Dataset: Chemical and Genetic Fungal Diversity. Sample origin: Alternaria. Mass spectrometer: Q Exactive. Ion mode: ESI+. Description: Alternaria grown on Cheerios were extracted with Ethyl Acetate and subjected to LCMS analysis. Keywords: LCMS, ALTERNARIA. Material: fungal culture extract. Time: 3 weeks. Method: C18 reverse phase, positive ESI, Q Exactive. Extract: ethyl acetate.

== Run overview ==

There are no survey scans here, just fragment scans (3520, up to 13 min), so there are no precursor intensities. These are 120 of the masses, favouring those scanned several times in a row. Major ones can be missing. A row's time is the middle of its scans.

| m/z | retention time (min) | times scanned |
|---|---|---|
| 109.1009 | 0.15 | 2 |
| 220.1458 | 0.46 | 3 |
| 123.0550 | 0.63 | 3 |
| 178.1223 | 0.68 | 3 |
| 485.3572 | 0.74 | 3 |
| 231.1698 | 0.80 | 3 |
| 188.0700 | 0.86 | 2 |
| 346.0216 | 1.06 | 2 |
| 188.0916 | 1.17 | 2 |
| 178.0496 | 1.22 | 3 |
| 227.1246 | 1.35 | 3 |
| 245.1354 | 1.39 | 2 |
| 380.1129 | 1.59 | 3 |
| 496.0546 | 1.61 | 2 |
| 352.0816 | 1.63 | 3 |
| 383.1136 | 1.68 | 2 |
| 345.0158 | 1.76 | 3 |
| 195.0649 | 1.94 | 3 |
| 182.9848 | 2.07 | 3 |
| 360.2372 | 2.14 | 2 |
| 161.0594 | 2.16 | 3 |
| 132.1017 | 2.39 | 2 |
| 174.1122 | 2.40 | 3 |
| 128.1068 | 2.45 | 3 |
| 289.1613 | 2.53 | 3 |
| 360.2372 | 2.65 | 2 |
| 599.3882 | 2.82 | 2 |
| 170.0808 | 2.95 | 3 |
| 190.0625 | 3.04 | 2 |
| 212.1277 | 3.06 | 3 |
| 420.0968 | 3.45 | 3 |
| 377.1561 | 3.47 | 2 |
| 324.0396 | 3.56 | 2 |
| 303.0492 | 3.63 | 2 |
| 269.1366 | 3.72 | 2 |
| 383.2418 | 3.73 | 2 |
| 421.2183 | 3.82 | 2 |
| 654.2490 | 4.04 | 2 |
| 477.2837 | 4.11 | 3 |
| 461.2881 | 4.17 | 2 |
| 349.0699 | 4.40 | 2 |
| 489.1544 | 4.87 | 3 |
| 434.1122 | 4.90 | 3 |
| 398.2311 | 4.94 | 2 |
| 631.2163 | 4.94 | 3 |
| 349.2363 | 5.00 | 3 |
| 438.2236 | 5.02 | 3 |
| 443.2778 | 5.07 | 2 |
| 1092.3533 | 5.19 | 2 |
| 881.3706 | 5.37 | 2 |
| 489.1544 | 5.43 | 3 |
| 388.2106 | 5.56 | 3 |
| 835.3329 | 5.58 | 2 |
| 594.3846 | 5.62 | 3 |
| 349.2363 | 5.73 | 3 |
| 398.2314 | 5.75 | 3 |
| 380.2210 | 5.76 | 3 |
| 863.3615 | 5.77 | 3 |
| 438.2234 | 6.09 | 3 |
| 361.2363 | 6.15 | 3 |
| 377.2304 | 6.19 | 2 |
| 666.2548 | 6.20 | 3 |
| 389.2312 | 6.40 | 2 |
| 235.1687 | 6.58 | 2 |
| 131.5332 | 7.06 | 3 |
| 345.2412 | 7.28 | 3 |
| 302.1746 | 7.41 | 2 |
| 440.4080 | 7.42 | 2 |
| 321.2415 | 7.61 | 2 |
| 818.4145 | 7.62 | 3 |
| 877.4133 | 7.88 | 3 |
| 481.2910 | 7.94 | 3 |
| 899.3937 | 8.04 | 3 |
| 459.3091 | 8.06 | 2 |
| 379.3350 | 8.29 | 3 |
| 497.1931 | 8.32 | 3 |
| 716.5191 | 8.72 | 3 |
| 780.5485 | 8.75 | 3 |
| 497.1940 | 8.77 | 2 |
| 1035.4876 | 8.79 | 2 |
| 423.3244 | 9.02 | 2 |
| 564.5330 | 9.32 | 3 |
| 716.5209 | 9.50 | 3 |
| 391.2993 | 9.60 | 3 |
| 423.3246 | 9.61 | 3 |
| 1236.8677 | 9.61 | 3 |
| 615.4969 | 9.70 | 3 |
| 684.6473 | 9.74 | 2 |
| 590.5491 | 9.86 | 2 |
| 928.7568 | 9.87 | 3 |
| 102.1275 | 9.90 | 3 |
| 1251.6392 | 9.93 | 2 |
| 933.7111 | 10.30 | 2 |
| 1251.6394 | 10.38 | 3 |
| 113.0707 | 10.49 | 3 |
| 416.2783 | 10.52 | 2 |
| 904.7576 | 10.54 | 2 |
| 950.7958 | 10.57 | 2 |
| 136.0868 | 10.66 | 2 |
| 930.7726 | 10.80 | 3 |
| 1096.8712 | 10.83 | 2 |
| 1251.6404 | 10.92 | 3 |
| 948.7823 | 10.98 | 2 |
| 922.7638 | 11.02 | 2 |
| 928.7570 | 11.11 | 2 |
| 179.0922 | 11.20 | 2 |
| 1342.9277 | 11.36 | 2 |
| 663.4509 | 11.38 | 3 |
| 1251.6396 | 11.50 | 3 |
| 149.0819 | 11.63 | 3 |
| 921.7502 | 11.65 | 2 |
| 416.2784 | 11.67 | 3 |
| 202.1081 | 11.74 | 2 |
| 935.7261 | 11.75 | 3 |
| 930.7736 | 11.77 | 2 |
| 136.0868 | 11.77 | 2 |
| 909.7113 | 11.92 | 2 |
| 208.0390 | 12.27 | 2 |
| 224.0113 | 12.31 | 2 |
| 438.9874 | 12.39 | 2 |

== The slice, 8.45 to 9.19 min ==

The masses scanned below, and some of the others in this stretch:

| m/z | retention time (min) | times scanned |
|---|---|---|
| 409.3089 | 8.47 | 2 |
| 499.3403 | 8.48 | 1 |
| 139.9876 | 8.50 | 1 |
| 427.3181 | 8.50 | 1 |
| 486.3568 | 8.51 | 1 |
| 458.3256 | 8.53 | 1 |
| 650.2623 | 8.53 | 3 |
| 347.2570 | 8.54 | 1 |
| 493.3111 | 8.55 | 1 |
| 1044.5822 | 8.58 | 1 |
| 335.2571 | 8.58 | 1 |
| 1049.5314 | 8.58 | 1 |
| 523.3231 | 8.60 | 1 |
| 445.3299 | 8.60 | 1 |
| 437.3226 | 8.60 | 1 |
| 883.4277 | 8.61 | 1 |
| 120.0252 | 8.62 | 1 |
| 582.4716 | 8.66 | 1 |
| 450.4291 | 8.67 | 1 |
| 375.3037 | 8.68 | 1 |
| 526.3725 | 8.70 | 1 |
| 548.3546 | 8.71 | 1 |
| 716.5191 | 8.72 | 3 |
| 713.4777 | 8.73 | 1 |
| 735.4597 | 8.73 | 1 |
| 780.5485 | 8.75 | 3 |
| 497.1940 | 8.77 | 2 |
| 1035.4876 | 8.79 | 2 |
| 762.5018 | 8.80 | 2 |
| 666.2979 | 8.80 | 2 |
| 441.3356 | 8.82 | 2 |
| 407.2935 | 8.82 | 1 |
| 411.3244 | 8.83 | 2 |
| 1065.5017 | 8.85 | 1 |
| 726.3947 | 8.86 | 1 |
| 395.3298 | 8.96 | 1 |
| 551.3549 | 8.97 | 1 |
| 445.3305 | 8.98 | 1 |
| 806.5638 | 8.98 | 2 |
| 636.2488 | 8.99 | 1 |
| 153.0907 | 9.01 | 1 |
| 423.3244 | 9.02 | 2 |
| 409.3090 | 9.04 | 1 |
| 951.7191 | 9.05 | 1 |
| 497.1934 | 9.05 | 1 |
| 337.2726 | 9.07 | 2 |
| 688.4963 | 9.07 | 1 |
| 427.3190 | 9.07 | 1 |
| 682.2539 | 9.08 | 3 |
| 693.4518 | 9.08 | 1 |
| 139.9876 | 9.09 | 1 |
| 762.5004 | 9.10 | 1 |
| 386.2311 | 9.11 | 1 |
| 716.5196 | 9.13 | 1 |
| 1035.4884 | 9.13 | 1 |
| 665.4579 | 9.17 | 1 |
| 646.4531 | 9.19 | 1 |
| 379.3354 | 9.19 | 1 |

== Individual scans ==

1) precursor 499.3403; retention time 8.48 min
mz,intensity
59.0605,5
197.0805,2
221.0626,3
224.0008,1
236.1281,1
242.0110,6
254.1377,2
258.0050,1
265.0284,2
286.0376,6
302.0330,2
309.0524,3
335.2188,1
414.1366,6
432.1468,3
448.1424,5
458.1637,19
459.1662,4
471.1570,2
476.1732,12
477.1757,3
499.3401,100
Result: Small ions: 59.0605 C2H7N2+. No confident formula. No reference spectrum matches.

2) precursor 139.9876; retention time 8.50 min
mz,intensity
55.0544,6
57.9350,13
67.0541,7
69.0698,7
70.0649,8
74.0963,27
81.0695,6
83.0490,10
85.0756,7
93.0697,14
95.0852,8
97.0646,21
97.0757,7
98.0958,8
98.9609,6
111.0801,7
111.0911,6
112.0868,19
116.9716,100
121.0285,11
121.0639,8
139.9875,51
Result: No confident formula. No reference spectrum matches.

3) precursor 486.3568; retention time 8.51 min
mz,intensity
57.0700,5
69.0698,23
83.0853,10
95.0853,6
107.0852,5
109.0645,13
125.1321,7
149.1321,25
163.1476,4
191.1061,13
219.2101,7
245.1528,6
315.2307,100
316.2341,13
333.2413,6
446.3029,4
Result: Ion formula probably C30H48NO4+. This ion alone may not settle the call.
Annotated peaks:
- 57.0700 = C4H9+
- 69.0698 = C5H9+
- 83.0853 = C6H11+
- 95.0853 = C7H11+
- 107.0852 = C8H11+
- 109.0645 = C7H9O+
- 125.1321 = C9H17+
- 149.1321 = C11H17+
- 163.1476 = C12H19+
- 191.1061 = C12H15O2+
- 219.2101 = C16H27+
- 245.1528 = C16H21O2+
- 315.2307 = C21H31O2+
- 333.2413 = C21H33O3+

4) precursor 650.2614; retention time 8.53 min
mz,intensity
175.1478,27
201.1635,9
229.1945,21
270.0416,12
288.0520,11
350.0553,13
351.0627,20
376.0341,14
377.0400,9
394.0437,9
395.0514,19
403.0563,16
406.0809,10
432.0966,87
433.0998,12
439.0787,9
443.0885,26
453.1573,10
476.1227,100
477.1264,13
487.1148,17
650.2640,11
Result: No confident formula. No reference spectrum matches.

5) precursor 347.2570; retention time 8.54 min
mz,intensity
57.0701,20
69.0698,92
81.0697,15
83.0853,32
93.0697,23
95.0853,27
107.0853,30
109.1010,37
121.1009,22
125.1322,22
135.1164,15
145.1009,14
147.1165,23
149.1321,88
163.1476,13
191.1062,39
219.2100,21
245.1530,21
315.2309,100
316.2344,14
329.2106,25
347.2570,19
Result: Likely formula C22H34O3 ([M+H]+, ion C22H35O3+).
Chance of each structure for C22H34O3 [M+H]+:
- Volemolide, COC12CCC3(C)C(CCC3C(C)C=CC(C)C(C)C)C1=CC(=O)O2 0.43
- COC(=O)C1=CC(=O)CCC2(C)C1CCC2C(C)C=CC(C)C(C)C 0.06
- Demethylincisterol A5, CC(=CC(C)C1CCC2C3=CC(=O)OC3(O)CCC21C)C(C)C(C)C 0.04
- not listed 0.47
Annotated peaks:
- 57.0701 = C4H9+
- 69.0698 = C5H9+
- 81.0697 = C6H9+
- 83.0853 = C6H11+
- 93.0697 = C7H9+
- 95.0853 = C7H11+
- 107.0853 = C8H11+
- 109.1010 = C8H13+
- 121.1009 = C9H13+
- 125.1322 = C9H17+
- 135.1164 = C10H15+
- 145.1009 = C11H13+
- 147.1165 = C11H15+
- 149.1321 = C11H17+
- 163.1476 = C12H19+
- 191.1062 = C12H15O2+
- 219.2100 = C16H27+
- 245.1530 = C16H21O2+
- 315.2309 = C21H31O2+ (CH4O lost)
- 347.2570 = C22H35O3+ precursor

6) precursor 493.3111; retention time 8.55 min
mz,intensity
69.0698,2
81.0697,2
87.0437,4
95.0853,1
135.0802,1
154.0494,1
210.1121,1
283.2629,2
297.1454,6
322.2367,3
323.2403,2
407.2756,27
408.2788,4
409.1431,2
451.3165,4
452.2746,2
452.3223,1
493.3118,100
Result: Small ions: 87.0437 C4H7O2+, 81.0697 C6H9+, 69.0698 C5H9+. No confident formula. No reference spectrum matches.

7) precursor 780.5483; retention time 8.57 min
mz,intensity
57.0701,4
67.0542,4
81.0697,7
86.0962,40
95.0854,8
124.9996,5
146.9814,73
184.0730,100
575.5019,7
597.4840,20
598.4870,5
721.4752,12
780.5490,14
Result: Tentatively the lipid PC 36:5 (C44H78NO8P, [M+H]+).
Annotated peaks:
- 57.0701 = C4H9+
- 67.0542 = C5H7+
- 81.0697 = C6H9+
- 86.0962 = C5H12N+
- 95.0854 = C7H11+
- 124.9996 = C2H6O4P+
- 184.0730 = C5H15NO4P+
- 575.5019 = C37H67O4+
- 597.4840 = C32H70O7P+
- 780.5490 = C44H79NO8P+ precursor

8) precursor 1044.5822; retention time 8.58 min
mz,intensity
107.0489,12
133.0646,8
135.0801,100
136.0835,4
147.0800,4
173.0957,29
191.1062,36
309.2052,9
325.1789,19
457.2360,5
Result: Likely formula C63H78O12 ([M+NH4]+, ion C63H82NO12+).
Annotated peaks:
- 107.0489 = C7H7O+
- 133.0646 = C9H9O+
- 135.0801 = C9H11O+
- 147.0800 = C10H11O+
- 173.0957 = C12H13O+
- 191.1062 = C12H15O2+
- 309.2052 = C18H29O4+
- 325.1789 = C21H25O3+
- 457.2360 = C30H33O4+

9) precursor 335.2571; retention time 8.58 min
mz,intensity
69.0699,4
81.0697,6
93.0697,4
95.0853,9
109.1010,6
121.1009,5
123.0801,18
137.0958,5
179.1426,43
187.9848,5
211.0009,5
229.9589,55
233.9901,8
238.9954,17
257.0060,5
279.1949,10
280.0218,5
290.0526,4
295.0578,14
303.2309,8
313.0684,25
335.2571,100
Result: Ion formula probably C21H35O3+. This ion alone may not settle the call.

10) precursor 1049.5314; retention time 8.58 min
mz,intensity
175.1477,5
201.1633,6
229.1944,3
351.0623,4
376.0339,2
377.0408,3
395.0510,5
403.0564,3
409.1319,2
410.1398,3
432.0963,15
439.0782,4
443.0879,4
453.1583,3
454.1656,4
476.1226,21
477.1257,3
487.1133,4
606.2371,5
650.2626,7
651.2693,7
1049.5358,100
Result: Likely formula C63H78O12 ([M+Na]+, ion C63H78NaO12+). This ion alone may not settle the call.
Annotated peaks:
- 175.1477 = C13H19+
- 201.1633 = C15H21+
- 229.1944 = C17H25+
- 351.0623 = C21H12NaO4+
- 395.0510 = C22H12NaO6+
- 432.0963 = C26H17NaO5+•
- 439.0782 = C24H16NaO7+
- 443.0879 = C27H16NaO5+
- 487.1133 = C29H20NaO6+
- 651.2693 = C41H40NaO6+
- 1049.5358 = C63H78NaO12+ precursor

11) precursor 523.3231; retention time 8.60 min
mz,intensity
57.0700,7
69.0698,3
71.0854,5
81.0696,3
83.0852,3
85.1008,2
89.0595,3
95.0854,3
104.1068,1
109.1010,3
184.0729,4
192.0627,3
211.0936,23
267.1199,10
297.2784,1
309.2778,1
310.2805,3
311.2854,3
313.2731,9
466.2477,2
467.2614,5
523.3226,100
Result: Ion formula probably C27H48NaO8+.
Annotated peaks:
- 57.0700 = C4H9+
- 69.0698 = C5H9+
- 71.0854 = C5H11+
- 81.0696 = C6H9+
- 83.0852 = C6H11+
- 85.1008 = C6H13+
- 95.0854 = C7H11+
- 109.1010 = C8H13+
- 211.0936 = C9H16NaO4+
- 267.1199 = C12H20NaO5+
- 297.2784 = C19H37O2+
- 309.2778 = C20H37O2+
- 313.2731 = C19H37O3+
- 467.2614 = C23H40NaO8+ (C4H8 lost)
- 523.3226 = C27H48NaO8+ precursor

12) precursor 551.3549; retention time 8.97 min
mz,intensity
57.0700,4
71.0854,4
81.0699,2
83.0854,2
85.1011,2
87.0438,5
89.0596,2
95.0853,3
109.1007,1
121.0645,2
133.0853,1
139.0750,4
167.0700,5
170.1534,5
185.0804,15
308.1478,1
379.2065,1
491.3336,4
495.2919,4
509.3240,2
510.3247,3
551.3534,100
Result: Likely formula C29H52O8 ([M+Na]+, ion C29H52NaO8+). A better scan would help confirm this.
Chance of each structure for C29H52O8 [M+Na]+:
- CCCCCCC(C)(C)c1ccc(OCCOCCOCCOCCOCCOCCOCCO)cc1 0.13
- not listed 0.87
Annotated peaks:
- 57.0700 = C4H9+
- 71.0854 = C5H11+
- 81.0699 = C6H9+
- 83.0854 = C6H11+
- 85.1011 = C6H13+
- 87.0438 = C4H7O2+
- 95.0853 = C7H11+
- 109.1007 = C8H13+
- 121.0645 = C8H9O+
- 139.0750 = C8H11O2+
- 167.0700 = C9H11O3+
- 185.0804 = C9H13O4+
- 491.3336 = C27H48NaO6+ (C2H4O2 lost)
- 495.2919 = C25H44NaO8+ (C4H8 lost)
- 551.3534 = C29H52NaO8+ precursor

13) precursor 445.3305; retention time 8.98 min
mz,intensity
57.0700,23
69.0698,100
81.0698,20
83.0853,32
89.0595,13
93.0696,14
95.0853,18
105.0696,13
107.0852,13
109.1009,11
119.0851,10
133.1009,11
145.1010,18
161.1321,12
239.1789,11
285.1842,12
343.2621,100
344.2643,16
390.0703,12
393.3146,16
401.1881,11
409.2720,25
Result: Likely formula C28H44O4 ([M+H]+, ion C28H45O4+).
Annotated peaks:
- 57.0700 = C4H9+
- 69.0698 = C5H9+
- 81.0698 = C6H9+
- 83.0853 = C6H11+
- 93.0696 = C7H9+
- 95.0853 = C7H11+
- 105.0696 = C8H9+
- 107.0852 = C8H11+
- 109.1009 = C8H13+
- 119.0851 = C9H11+
- 133.1009 = C10H13+
- 145.1010 = C11H13+
- 161.1321 = C12H17+
- 239.1789 = C18H23+
- 285.1842 = C19H25O2+
- 343.2621 = C23H35O2+

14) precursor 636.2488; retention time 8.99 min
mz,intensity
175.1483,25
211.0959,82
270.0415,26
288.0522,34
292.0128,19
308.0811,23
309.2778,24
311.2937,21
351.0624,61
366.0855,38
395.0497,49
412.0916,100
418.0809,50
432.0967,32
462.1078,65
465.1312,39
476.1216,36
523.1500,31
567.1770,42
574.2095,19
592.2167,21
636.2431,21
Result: No confident formula. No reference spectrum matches.

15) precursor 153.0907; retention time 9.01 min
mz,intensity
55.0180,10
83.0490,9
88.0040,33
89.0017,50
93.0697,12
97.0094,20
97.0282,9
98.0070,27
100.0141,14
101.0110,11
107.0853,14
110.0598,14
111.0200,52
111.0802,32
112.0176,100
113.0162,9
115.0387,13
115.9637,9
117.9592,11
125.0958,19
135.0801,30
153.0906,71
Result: Ion formula C9H13O2+; adduct and structure open. A better scan would help confirm this. Much of the strong signal is not assigned to this ion.

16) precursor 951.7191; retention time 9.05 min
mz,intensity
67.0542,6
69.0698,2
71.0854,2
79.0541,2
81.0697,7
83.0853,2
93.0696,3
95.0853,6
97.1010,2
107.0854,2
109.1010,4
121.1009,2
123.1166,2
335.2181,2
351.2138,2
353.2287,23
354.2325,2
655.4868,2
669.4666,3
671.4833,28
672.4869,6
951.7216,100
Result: Ion formula probably C57H100NaO9+.
Annotated peaks:
- 67.0542 = C5H7+
- 69.0698 = C5H9+
- 71.0854 = C5H11+
- 79.0541 = C6H7+
- 81.0697 = C6H9+
- 83.0853 = C6H11+
- 93.0696 = C7H9+
- 95.0853 = C7H11+
- 97.1010 = C7H13+
- 107.0854 = C8H11+
- 109.1010 = C8H13+
- 121.1009 = C9H13+
- 123.1166 = C9H15+
- 335.2181 = C18H32NaO4+
- 351.2138 = C18H32NaO5+
- 353.2287 = C18H34NaO5+
- 655.4868 = C39H68NaO6+
- 669.4666 = C39H66NaO7+
- 671.4833 = C39H68NaO7+
- 951.7216 = C57H100NaO9+ precursor

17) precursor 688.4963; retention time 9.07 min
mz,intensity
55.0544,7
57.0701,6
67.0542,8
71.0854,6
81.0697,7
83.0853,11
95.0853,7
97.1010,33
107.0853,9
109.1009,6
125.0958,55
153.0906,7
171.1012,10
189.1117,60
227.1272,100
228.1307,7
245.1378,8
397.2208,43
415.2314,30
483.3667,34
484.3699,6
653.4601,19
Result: Ion formula probably C37H70NO10+.
Annotated peaks:
- 55.0544 = C4H7+
- 57.0701 = C4H9+
- 67.0542 = C5H7+
- 71.0854 = C5H11+
- 81.0697 = C6H9+
- 83.0853 = C6H11+
- 95.0853 = C7H11+
- 97.1010 = C7H13+
- 107.0853 = C8H11+
- 109.1009 = C8H13+
- 125.0958 = C8H13O+
- 153.0906 = C9H13O2+
- 171.1012 = C9H15O3+
- 189.1117 = C9H17O4+
- 227.1272 = C12H19O4+
- 245.1378 = C12H21O5+
- 415.2314 = C21H35O8+
- 483.3667 = C28H51O6+
- 653.4601 = C37H65O9+ (H2O + NH3 lost)

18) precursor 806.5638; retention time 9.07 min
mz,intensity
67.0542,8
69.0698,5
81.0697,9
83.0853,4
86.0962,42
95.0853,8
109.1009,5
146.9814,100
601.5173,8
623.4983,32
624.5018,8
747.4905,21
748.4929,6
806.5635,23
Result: Likely formula C44H82NO8P ([M+Na]+, ion C44H82NNaO8P+). Class: Glycerophospholipids.
Annotated peaks:
- 67.0542 = C5H7+
- 69.0698 = C5H9+
- 81.0697 = C6H9+
- 83.0853 = C6H11+
- 86.0962 = C5H12N+
- 95.0853 = C7H11+
- 109.1009 = C8H13+
- 146.9814 = C2H5NaO4P+
- 747.4905 = C41H73NaO8P+ (C3H9N lost)
- 806.5635 = C44H82NNaO8P+ precursor

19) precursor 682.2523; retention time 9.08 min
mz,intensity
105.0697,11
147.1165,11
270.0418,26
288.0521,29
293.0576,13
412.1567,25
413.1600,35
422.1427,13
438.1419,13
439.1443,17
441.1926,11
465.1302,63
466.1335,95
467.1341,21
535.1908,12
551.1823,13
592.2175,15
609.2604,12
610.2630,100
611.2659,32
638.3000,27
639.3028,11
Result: Small ions: 147.1165 C11H15+, 105.0697 C8H9+. No confident formula. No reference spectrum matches.

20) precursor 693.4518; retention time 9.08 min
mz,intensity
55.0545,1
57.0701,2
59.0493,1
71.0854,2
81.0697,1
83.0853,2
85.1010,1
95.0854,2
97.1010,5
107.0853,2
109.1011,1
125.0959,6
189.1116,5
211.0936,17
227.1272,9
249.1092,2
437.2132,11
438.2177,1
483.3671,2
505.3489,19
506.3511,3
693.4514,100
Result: Ion formula probably C37H66NaO10+.
Annotated peaks:
- 55.0545 = C4H7+
- 57.0701 = C4H9+
- 59.0493 = C3H7O+
- 71.0854 = C5H11+
- 81.0697 = C6H9+
- 83.0853 = C6H11+
- 85.1010 = C6H13+
- 95.0854 = C7H11+
- 97.1010 = C7H13+
- 107.0853 = C8H11+
- 109.1011 = C8H13+
- 125.0959 = C8H13O+
- 189.1116 = C9H17O4+
- 211.0936 = C9H16NaO4+
- 227.1272 = C12H19O4+
- 249.1092 = C12H18NaO4+
- 437.2132 = C21H34NaO8+
- 483.3671 = C28H51O6+
- 505.3489 = C28H50NaO6+
- 693.4514 = C37H66NaO10+ precursor

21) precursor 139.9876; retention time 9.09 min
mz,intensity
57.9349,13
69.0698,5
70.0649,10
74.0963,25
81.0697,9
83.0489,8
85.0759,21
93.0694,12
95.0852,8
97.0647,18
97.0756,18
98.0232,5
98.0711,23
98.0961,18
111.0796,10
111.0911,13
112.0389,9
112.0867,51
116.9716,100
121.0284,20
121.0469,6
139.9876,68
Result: No confident formula. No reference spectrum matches.

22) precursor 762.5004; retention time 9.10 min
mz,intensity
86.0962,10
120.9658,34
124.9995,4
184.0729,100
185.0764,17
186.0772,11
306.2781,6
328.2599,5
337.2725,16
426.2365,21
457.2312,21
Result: Ion formula probably C41H74NNaO8P+. A better scan would help confirm this.
Annotated peaks:
- 86.0962 = C5H12N+
- 306.2781 = C20H36NO+
- 328.2599 = C20H35NNaO+
- 337.2725 = C21H37O3+
- 426.2365 = C20H38NNaO5P+
- 457.2312 = C21H39NaO7P+

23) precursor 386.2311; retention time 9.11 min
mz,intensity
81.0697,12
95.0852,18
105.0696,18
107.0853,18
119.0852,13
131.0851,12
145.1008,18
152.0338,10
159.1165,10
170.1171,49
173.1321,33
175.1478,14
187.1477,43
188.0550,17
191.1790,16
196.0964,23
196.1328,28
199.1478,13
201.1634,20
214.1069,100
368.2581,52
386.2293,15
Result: Likely formula C23H31NO4 ([M+H]+, ion C23H32NO4+).
Annotated peaks:
- 81.0697 = C6H9+
- 95.0852 = C7H11+
- 105.0696 = C8H9+
- 107.0853 = C8H11+
- 119.0852 = C9H11+
- 131.0851 = C10H11+
- 145.1008 = C11H13+
- 152.0338 = C7H6NO3+
- 159.1165 = C12H15+
- 170.1171 = C9H16NO2+
- 173.1321 = C13H17+
- 175.1478 = C13H19+
- 187.1477 = C14H19+
- 191.1790 = C14H23+
- 196.0964 = C10H14NO3+
- 196.1328 = C11H18NO2+
- 199.1478 = C15H19+
- 201.1634 = C15H21+
- 214.1069 = C10H16NO4+
- 386.2293 = C23H32NO4+ precursor

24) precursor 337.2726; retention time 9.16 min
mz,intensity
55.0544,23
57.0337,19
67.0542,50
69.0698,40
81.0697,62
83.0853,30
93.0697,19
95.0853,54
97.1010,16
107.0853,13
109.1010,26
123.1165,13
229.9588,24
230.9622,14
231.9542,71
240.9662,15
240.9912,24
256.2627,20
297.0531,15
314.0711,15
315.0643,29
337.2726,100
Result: Ion formula C21H37O3+; adduct and structure open.
Annotated peaks:
- 55.0544 = C4H7+
- 57.0337 = C3H5O+
- 67.0542 = C5H7+
- 69.0698 = C5H9+
- 81.0697 = C6H9+
- 83.0853 = C6H11+
- 93.0697 = C7H9+
- 95.0853 = C7H11+
- 97.1010 = C7H13+
- 107.0853 = C8H11+
- 109.1010 = C8H13+
- 123.1165 = C9H15+
- 337.2726 = C21H37O3+ precursor

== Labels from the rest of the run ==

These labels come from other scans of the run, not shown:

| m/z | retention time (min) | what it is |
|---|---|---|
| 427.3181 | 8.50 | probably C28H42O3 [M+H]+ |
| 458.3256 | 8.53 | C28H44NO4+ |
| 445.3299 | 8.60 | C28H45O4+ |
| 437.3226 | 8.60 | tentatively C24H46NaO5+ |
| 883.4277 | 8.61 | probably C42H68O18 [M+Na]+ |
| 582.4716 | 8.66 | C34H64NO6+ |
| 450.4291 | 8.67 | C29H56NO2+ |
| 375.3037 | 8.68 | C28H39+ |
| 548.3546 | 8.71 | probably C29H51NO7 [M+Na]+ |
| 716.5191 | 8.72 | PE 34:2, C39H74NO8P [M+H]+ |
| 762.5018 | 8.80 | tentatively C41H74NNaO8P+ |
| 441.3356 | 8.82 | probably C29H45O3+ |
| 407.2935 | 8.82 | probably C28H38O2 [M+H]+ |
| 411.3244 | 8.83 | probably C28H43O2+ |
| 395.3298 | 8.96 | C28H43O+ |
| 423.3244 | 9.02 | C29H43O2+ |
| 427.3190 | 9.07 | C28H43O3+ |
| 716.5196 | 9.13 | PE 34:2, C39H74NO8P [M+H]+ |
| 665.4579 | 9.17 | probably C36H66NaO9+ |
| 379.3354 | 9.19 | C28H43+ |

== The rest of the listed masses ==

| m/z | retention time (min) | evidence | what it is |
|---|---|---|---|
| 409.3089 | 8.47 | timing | probably [M+H-H2O]+ of the molecule that gives 427.3181 (C28H42O3) |
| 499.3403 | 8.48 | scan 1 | no label |
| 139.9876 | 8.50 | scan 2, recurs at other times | no label (perhaps background, or a peak's tail) |
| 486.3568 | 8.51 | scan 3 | tentatively C30H48NO4+ |
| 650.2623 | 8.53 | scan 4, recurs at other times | no label (perhaps background, or a peak's tail) |
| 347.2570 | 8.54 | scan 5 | probably C22H34O3 [M+H]+ |
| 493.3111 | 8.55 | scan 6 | no label |
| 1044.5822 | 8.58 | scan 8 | probably C63H78O12 [M+NH4]+ |
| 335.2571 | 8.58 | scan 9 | tentatively C21H35O3+ |
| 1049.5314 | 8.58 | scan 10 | probably C63H78O12 [M+Na]+ |
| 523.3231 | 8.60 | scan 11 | tentatively C27H48NaO8+ |
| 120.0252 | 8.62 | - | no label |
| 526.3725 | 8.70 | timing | probably [M+H]+ of the molecule that gives 548.3546 (C29H51NO7) |
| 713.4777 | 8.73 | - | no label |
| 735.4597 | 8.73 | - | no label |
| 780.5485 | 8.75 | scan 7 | tentatively PC 36:5, C44H78NO8P [M+H]+ |
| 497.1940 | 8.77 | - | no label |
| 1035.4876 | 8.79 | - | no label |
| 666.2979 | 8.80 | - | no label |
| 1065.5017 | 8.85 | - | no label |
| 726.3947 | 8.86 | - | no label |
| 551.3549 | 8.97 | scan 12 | probably C29H52O8 [M+Na]+ |
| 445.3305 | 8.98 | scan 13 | probably C28H44O4 [M+H]+ |
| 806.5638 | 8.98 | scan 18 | probably C44H82NO8P [M+Na]+ |
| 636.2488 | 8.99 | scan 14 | no label |
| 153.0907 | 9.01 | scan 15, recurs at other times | probably C9H13O2+ (the spectrum may be mixed) (perhaps background, or a peak's tail) |
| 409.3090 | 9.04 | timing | probably [M+H-2H2O]+ of the molecule that gives 445.3305 (C28H44O4) |
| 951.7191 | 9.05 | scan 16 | tentatively C57H100NaO9+ |
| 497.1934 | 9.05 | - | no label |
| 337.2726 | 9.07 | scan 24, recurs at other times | C21H37O3+ (perhaps background, or a peak's tail) |
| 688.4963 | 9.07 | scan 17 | tentatively C37H70NO10+ |
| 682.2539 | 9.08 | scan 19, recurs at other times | no label (perhaps background, or a peak's tail) |
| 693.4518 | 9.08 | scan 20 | tentatively C37H66NaO10+ |
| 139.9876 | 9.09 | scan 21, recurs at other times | no label (perhaps background, or a peak's tail) |
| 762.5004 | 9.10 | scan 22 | tentatively C41H74NNaO8P+ |
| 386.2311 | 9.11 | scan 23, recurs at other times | probably C23H31NO4 [M+H]+ (perhaps background, or a peak's tail) |
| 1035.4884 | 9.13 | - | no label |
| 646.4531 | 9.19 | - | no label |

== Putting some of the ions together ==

- At 8.50 min, 2 masses probably come from one molecule, C28H42O3: 427.3181 [M+H]+ and 409.3089 [M+H-H2O]+.
- At 8.71 min, 2 masses probably come from one molecule, C29H51NO7: 548.3546 [M+Na]+ and 526.3725 [M+H]+.
- At 8.98 min, 2 masses probably come from one molecule, C28H44O4: 445.3305 [M+H]+ and 409.3090 [M+H-2H2O]+.